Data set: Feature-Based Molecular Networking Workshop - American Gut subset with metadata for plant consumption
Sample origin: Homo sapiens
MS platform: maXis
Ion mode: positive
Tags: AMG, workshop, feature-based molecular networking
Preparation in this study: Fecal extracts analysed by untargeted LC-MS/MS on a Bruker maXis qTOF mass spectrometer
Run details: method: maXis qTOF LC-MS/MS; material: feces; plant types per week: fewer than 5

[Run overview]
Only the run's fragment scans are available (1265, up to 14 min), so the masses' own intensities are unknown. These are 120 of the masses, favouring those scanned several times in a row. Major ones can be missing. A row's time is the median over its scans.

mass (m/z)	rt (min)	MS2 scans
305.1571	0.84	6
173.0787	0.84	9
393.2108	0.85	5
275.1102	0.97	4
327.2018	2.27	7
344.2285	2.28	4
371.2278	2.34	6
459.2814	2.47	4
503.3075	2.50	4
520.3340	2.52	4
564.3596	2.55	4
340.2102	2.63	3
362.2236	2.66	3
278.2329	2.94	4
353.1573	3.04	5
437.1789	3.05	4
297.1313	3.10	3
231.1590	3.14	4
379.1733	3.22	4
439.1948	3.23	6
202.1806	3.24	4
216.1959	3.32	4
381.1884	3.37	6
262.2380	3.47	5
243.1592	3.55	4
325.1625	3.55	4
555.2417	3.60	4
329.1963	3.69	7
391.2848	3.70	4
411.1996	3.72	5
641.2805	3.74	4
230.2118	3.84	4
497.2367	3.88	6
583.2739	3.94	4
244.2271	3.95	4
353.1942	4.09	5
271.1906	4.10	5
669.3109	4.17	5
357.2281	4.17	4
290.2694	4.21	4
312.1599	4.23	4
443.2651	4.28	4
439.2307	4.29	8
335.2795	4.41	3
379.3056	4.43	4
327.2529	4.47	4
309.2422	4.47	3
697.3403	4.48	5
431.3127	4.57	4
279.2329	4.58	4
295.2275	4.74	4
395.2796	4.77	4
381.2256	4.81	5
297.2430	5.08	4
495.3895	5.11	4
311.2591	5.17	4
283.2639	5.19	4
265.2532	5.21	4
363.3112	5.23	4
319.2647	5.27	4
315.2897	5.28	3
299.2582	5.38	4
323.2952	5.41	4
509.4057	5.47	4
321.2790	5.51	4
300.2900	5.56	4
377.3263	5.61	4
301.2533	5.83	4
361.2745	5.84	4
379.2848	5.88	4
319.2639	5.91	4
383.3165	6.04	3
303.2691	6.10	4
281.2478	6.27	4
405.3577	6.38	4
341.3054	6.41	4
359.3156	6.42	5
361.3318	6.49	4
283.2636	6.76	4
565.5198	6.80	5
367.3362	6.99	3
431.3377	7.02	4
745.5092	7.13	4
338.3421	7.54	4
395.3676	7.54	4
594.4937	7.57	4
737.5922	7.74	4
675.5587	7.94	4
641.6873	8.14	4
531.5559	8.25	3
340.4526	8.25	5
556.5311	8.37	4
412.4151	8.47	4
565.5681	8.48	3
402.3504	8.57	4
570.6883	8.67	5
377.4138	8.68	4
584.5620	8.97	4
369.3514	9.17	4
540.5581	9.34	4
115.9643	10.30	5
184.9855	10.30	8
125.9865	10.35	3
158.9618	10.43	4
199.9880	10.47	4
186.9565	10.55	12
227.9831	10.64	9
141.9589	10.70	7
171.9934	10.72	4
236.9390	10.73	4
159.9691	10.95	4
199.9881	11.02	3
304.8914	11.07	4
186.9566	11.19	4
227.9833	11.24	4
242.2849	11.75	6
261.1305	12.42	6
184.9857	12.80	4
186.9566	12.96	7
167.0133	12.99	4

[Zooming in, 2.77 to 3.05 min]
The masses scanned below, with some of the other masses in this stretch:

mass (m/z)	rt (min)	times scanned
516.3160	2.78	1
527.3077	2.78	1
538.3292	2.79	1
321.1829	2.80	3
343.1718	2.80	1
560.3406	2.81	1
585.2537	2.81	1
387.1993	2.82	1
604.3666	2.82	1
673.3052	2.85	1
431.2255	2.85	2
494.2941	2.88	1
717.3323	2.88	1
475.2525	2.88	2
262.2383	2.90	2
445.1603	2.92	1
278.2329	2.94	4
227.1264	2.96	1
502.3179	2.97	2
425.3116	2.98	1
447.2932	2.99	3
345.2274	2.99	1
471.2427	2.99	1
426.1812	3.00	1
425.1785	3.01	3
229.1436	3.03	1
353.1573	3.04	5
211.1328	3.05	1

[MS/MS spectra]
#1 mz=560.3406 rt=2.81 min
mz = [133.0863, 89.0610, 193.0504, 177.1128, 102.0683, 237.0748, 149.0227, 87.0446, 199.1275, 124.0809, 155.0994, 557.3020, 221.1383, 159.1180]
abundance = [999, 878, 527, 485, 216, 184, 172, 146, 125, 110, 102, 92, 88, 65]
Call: Small ions: 159.1180 C12H15+, 89.0610 C4H9O2+, 87.0446 C4H7O2+. Commonly read as 89.0610 (polyethylene glycol unit), though other structures fit. Formula: undetermined. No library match.

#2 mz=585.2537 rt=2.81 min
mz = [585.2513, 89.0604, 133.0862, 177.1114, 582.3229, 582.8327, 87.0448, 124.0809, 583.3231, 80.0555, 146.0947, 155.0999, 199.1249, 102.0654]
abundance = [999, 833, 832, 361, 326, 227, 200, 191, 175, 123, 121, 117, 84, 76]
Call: Small ions: 102.0654 C3H8N3O+, 89.0604 C4H9O2+, 87.0448 C4H7O2+. Commonly read as 89.0604 (polyethylene glycol unit), though other structures fit. Formula: undetermined. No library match.

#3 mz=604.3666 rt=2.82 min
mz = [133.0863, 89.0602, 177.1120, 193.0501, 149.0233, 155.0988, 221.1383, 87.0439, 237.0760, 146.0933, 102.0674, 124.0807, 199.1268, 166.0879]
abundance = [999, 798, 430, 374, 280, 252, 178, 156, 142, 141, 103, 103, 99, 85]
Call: Small ions: 166.0879 C9H12NO2+, 89.0602 C4H9O2+, 87.0439 C4H7O2+. Commonly read as 89.0602 (polyethylene glycol unit), though other structures fit. Formula: undetermined. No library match.

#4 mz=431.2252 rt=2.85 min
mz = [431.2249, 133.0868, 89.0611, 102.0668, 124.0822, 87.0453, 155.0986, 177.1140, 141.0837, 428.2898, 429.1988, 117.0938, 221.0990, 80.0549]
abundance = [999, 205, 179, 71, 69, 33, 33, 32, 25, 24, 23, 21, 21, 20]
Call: Small ions: 133.0868 C6H13O3+, 89.0611 C4H9O2+, 87.0453 C4H7O2+. Commonly read as 133.0868 (polyethylene glycol unit), 89.0611 (polyethylene glycol unit), though other structures fit. Formula: undetermined. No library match.

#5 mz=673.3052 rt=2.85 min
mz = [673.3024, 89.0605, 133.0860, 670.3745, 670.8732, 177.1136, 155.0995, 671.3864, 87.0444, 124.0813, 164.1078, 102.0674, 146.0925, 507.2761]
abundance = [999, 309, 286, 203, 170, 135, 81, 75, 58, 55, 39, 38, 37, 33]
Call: Likely formula C30H50O15 ([M+Na]+, ion C30H50NaO15+).
Peaks:
- m/z 673.3024 C30H50NaO15+ precursor
- m/z 177.1136 C8H17O4+
- m/z 133.0860 C6H13O3+
- m/z 89.0605 C4H9O2+
- m/z 87.0444 C4H7O2+

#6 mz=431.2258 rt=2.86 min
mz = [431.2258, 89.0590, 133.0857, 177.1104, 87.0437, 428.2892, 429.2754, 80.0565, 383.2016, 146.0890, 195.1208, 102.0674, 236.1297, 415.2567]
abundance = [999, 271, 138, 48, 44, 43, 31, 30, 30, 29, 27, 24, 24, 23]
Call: Small ions: 89.0590 C4H9O2+, 87.0437 C4H7O2+. Commonly read as 89.0590 (polyethylene glycol unit), though other structures fit. Formula: undetermined. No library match.

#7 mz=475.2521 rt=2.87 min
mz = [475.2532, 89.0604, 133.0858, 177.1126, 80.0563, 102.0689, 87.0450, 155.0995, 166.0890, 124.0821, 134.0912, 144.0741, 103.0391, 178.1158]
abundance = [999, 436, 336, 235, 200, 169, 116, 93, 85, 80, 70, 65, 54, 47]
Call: Small ions: 103.0391 C4H7O3+, 89.0604 C4H9O2+, 87.0450 C4H7O2+. Commonly read as 89.0604 (polyethylene glycol unit), though other structures fit. Formula: undetermined. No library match.

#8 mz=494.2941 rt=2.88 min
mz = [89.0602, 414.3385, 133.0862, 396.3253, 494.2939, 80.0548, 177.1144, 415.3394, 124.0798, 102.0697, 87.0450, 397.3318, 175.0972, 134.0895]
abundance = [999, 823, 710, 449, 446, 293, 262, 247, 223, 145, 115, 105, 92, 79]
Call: Likely formula C27H43NO5S ([M+H]+, ion C27H44NO5S+).
Peaks:
- m/z 494.2939 C27H44NO5S+ precursor
- m/z 414.3385 C27H44NO2+ (loss of SO3)
- m/z 396.3253 C27H42NO+ (loss of H2O4S)
- m/z 175.0972 C8H15O4+
- m/z 87.0450 C4H7O2+

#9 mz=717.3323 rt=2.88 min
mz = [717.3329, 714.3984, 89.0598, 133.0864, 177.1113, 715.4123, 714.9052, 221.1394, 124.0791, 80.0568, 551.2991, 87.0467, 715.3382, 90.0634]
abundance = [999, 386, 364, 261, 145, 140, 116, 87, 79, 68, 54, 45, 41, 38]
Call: Small ions: 89.0598 C4H9O2+. Commonly read as 89.0598 (polyethylene glycol unit), though other structures fit. Formula: undetermined. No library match.

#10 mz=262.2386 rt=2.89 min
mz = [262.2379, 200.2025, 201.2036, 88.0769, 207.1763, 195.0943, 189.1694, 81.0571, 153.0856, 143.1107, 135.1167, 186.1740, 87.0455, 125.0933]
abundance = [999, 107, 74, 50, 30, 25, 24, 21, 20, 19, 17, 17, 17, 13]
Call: Small ions: 88.0769 C4H10NO+. Formula: undetermined. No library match.

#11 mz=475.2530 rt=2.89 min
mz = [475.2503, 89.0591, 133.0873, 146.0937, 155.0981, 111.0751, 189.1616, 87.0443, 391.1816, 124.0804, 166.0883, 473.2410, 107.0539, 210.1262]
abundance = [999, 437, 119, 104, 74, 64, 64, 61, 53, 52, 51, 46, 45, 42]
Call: Small ions: 89.0591 C4H9O2+, 87.0443 C4H7O2+. Commonly read as 89.0591 (polyethylene glycol unit), though other structures fit. Formula: undetermined. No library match.

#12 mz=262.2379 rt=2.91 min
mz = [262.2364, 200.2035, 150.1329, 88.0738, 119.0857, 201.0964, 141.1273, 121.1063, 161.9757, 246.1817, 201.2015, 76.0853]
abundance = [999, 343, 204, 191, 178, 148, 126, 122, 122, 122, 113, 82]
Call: Best ion formula, uncertain: C14H32NO3+.

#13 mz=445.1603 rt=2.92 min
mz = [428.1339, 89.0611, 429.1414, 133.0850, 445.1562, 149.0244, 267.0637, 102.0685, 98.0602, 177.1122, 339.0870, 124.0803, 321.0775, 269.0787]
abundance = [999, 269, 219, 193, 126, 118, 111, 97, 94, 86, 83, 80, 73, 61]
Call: Best ion formula, uncertain: C22H25N2O8+.
Peaks:
- m/z 429.1414 C22H23NO8+•
- m/z 428.1339 C22H22NO8+ (loss of NH3)
- m/z 339.0870 C19H15O6+
- m/z 321.0775 C19H13O5+
- m/z 269.0787 C11H13N2O6+
- m/z 267.0637 C11H11N2O6+
- m/z 177.1122 C8H17O4+
- m/z 149.0244 C8H5O3+
- m/z 98.0602 C5H8NO+
- m/z 89.0611 C4H9O2+
Chance of each structure for C22H21NO8 [M+NH4]+:
- O=C(O)CC1CC2c3cc(NC(=O)c4ccc5c(c4)OCO5)ccc3OC2C(CO)O1 (14%)
- other (86%)

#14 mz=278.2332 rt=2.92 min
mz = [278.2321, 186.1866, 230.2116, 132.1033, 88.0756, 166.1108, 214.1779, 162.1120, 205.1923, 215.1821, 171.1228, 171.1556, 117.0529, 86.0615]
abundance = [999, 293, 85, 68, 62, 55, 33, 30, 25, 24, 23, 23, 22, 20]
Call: Best ion formula, uncertain: C14H32NO4+.
Peaks:
- m/z 278.2321 C14H32NO4+ precursor
- m/z 230.2116 C13H28NO2+ (loss of CH4O2)
- m/z 186.1866 C11H24NO+ (loss of C3H8O3)
- m/z 162.1120 C7H16NO3+
- m/z 132.1033 C6H14NO2+
- m/z 88.0756 C4H10NO+
- m/z 86.0615 C4H8NO+

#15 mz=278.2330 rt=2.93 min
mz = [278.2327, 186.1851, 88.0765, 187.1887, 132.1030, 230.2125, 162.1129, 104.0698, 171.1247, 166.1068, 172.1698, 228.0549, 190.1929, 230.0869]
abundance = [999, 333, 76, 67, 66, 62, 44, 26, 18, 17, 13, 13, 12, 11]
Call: Likely formula C14H31NO4 ([M+H]+, ion C14H32NO4+).
Peaks:
- m/z 278.2327 C14H32NO4+ precursor
- m/z 230.2125 C13H28NO2+ (loss of CH4O2)
- m/z 186.1851 C11H24NO+ (loss of C3H8O3)
- m/z 166.1068 C6H16NO4+
- m/z 162.1129 C7H16NO3+
- m/z 132.1030 C6H14NO2+
- m/z 104.0698 C4H10NO2+
- m/z 88.0765 C4H10NO+
Chance of each structure for C14H31NO4 [M+H]+:
- 3-[2,3-dihydroxypropyl(octyl)amino]propane-1,2-diol, CCCCCCCCN(CC(O)CO)CC(O)CO (22%)
- CCCCCCCC[N+]([O-])(CCO)CCOCCO (in silico) (14%)
- other (64%)

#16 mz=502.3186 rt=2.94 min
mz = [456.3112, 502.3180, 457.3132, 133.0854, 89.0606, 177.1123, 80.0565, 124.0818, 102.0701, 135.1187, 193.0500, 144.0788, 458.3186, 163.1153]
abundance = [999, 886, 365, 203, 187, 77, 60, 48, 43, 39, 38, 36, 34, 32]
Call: Likely formula C29H43NO6 ([M+H]+, ion C29H44NO6+).
Peaks:
- m/z 502.3180 C29H44NO6+ precursor
- m/z 456.3112 C28H42NO4+ (loss of CH2O2)

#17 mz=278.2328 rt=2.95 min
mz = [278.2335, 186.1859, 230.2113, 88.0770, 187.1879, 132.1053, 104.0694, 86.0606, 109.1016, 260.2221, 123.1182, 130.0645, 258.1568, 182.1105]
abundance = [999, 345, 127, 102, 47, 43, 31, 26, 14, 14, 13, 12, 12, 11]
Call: Likely formula C14H31NO4 ([M+H]+, ion C14H32NO4+).
Peaks:
- m/z 278.2335 C14H32NO4+ precursor
- m/z 230.2113 C13H28NO2+ (loss of CH4O2)
- m/z 186.1859 C11H24NO+ (loss of C3H8O3)
- m/z 109.1016 C8H13+
- m/z 88.0770 C4H10NO+
- m/z 86.0606 C4H8NO+
Chance of each structure for C14H31NO4 [M+H]+:
- 3-[2,3-dihydroxypropyl(octyl)amino]propane-1,2-diol, CCCCCCCCN(CC(O)CO)CC(O)CO (22%)
- CCCCCCCC[N+]([O-])(CCO)CCOCCO (in silico) (14%)
- other (64%)

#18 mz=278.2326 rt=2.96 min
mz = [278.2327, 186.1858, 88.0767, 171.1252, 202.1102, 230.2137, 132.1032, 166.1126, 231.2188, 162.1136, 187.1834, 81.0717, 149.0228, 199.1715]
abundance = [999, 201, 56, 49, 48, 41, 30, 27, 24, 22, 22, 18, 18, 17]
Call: The ion is C14H32NO4+. A better scan would help confirm this.
Peaks:
- m/z 278.2327 C14H32NO4+ precursor
- m/z 230.2137 C13H28NO2+ (loss of CH4O2)
- m/z 186.1858 C11H24NO+ (loss of C3H8O3)
- m/z 162.1136 C7H16NO3+
- m/z 132.1032 C6H14NO2+
- m/z 88.0767 C4H10NO+
Chance of each structure for C14H31NO4 [M+H]+:
- 3-[2,3-dihydroxypropyl(octyl)amino]propane-1,2-diol, CCCCCCCCN(CC(O)CO)CC(O)CO (18%)
- CCCCCCCC[N+]([O-])(CCO)CCOCCO (in silico) (12%)
- other (70%)

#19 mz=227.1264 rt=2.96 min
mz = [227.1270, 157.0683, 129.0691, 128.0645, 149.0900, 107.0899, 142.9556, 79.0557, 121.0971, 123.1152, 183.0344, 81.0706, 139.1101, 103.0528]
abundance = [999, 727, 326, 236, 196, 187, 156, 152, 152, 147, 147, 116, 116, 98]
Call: Small ions: 121.0971 C4H13N2O2+. Formula: undetermined. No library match.

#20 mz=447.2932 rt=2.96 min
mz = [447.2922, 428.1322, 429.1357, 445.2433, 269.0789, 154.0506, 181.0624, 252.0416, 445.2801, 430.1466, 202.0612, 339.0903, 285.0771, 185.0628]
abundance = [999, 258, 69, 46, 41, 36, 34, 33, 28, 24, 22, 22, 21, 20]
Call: Best ion formula, uncertain: C21H44NaO8+. This ion alone may not settle the call.

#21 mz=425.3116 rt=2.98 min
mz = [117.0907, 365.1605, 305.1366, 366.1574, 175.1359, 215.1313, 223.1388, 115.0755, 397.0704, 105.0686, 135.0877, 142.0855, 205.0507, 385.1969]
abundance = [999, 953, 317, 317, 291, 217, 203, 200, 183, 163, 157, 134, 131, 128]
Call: [M+H]+ of C21H44O8; best candidate, uncertain: PPG (7), CC(O)COC(C)COC(C)COC(C)COC(C)COC(C)COC(C)CO.

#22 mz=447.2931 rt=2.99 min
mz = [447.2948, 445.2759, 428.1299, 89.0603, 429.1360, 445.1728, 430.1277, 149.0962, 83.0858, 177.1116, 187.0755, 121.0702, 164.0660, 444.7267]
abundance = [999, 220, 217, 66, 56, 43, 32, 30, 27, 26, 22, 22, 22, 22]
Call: Appears at about the same time as scan 21, and together they fit one molecule, C21H44O8, as [M+H]+ there and [M+Na]+ here. The ion is then C21H44NaO8+.

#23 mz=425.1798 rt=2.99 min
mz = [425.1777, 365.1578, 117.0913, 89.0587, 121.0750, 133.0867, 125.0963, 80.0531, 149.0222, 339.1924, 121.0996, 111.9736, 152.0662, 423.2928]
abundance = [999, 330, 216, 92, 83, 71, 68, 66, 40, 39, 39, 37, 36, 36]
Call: Mass differences fit C2H4O2 to 365.1578. Formula: undetermined. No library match.

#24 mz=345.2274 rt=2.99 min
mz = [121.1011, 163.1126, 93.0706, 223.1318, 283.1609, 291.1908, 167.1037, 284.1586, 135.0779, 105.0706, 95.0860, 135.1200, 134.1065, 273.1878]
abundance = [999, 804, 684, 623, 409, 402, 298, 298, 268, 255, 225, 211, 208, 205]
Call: Best ion formula, uncertain: C18H33O6+. Much of the strong signal is not assigned to this ion.

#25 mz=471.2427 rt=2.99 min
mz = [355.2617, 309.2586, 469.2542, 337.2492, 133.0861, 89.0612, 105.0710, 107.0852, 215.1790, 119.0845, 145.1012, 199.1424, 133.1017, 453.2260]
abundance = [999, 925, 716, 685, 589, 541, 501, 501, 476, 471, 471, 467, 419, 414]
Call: Best ion formula, uncertain: C24H39O7S+.

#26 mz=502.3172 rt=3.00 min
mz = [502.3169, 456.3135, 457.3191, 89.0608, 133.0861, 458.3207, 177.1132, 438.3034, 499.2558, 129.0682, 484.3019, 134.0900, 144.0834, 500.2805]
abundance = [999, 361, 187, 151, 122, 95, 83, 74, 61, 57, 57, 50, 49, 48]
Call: Best ion formula, uncertain: C29H44NO6+.
Peaks:
- m/z 502.3169 C29H44NO6+ precursor
- m/z 457.3191 C28H43NO4+•
- m/z 456.3135 C28H42NO4+ (loss of CH2O2)
- m/z 438.3034 C28H40NO3+ (loss of CH2O2 + H2O)

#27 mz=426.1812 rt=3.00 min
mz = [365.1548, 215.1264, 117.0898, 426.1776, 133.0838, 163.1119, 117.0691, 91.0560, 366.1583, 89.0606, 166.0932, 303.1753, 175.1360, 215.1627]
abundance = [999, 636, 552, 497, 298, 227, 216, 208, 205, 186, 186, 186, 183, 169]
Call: Small ions: 89.0606 C4H9O2+. Commonly read as 89.0606 (polyethylene glycol unit), though other structures fit. Formula: undetermined. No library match.

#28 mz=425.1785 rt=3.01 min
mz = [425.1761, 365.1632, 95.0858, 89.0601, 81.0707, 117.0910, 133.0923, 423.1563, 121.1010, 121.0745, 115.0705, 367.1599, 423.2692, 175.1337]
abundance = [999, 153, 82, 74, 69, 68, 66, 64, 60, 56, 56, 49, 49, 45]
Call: Small ions: 121.1010 C9H13+, 95.0858 C7H11+, 89.0601 C4H9O2+, 81.0707 C6H9+. Commonly read as 89.0601 (polyethylene glycol unit), though other structures fit. Formula: undetermined. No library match.

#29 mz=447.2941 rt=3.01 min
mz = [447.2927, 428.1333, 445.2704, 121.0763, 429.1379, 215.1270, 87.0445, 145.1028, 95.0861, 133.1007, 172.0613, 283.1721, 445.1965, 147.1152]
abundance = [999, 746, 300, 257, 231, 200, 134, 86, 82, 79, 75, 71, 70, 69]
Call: Comes out with scan 21, and together they fit one molecule, C21H44O8, as [M+H]+ there and [M+Na]+ here. So this ion is probably C21H44NaO8+.

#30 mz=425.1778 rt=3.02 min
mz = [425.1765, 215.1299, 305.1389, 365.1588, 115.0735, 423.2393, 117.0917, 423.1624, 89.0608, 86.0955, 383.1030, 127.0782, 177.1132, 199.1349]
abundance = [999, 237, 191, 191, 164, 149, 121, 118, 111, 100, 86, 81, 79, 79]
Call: Mass differences fit C2H4O2 to 365.1588. Small ions: 89.0608 C4H9O2+, 86.0955 C5H12N+. Commonly read as 89.0608 (polyethylene glycol unit), 86.0955 (leucine or isoleucine immonium), though other structures fit. Formula: undetermined. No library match.

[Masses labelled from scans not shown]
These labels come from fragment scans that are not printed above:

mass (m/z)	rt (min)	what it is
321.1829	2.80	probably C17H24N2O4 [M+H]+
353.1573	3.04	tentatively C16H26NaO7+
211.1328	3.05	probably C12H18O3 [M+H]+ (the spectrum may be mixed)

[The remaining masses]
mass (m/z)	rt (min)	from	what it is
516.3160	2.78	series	probably a PEG-type polymer or detergent, one of a series 44.026 Da apart in neutral mass
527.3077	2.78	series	probably a PEG-type polymer or detergent, one of a series 44.026 Da apart in neutral mass
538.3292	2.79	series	probably a PEG-type polymer or detergent, one of a series 44.026 Da apart in neutral mass
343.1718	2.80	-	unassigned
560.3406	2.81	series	probably a PEG-type polymer or detergent, one of a series 44.026 Da apart in neutral mass
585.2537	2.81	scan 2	unassigned
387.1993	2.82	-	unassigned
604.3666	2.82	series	probably a PEG-type polymer or detergent, one of a series 44.026 Da apart in neutral mass
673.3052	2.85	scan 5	probably C30H50O15 [M+Na]+
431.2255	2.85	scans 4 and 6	unassigned
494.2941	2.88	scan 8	probably C27H43NO5S [M+H]+
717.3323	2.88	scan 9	unassigned
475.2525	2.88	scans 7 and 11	unassigned
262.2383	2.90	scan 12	tentatively C14H32NO3+
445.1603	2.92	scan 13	tentatively C22H25N2O8+
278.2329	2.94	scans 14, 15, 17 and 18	probably C14H31NO4 [M+H]+
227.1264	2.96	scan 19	unassigned
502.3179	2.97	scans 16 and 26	probably C29H43NO6 [M+H]+
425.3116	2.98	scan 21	tentatively PPG (7), C21H44O8 [M+H]+, usually a lab contaminant
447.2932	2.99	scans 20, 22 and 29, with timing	probably [M+Na]+ of the molecule that gives 425.3116 (tentatively PPG (7)), usually a lab contaminant
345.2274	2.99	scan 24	tentatively C18H33O6+ (the spectrum may be mixed)
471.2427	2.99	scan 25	tentatively C24H39O7S+
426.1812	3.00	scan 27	unassigned
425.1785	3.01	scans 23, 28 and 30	unassigned
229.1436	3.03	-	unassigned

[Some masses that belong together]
- At 2.98 min, 2 masses probably come from one molecule, tentatively PPG (7) (C21H44O8), usually a lab contaminant: 425.3116 [M+H]+ and 447.2932 [M+Na]+.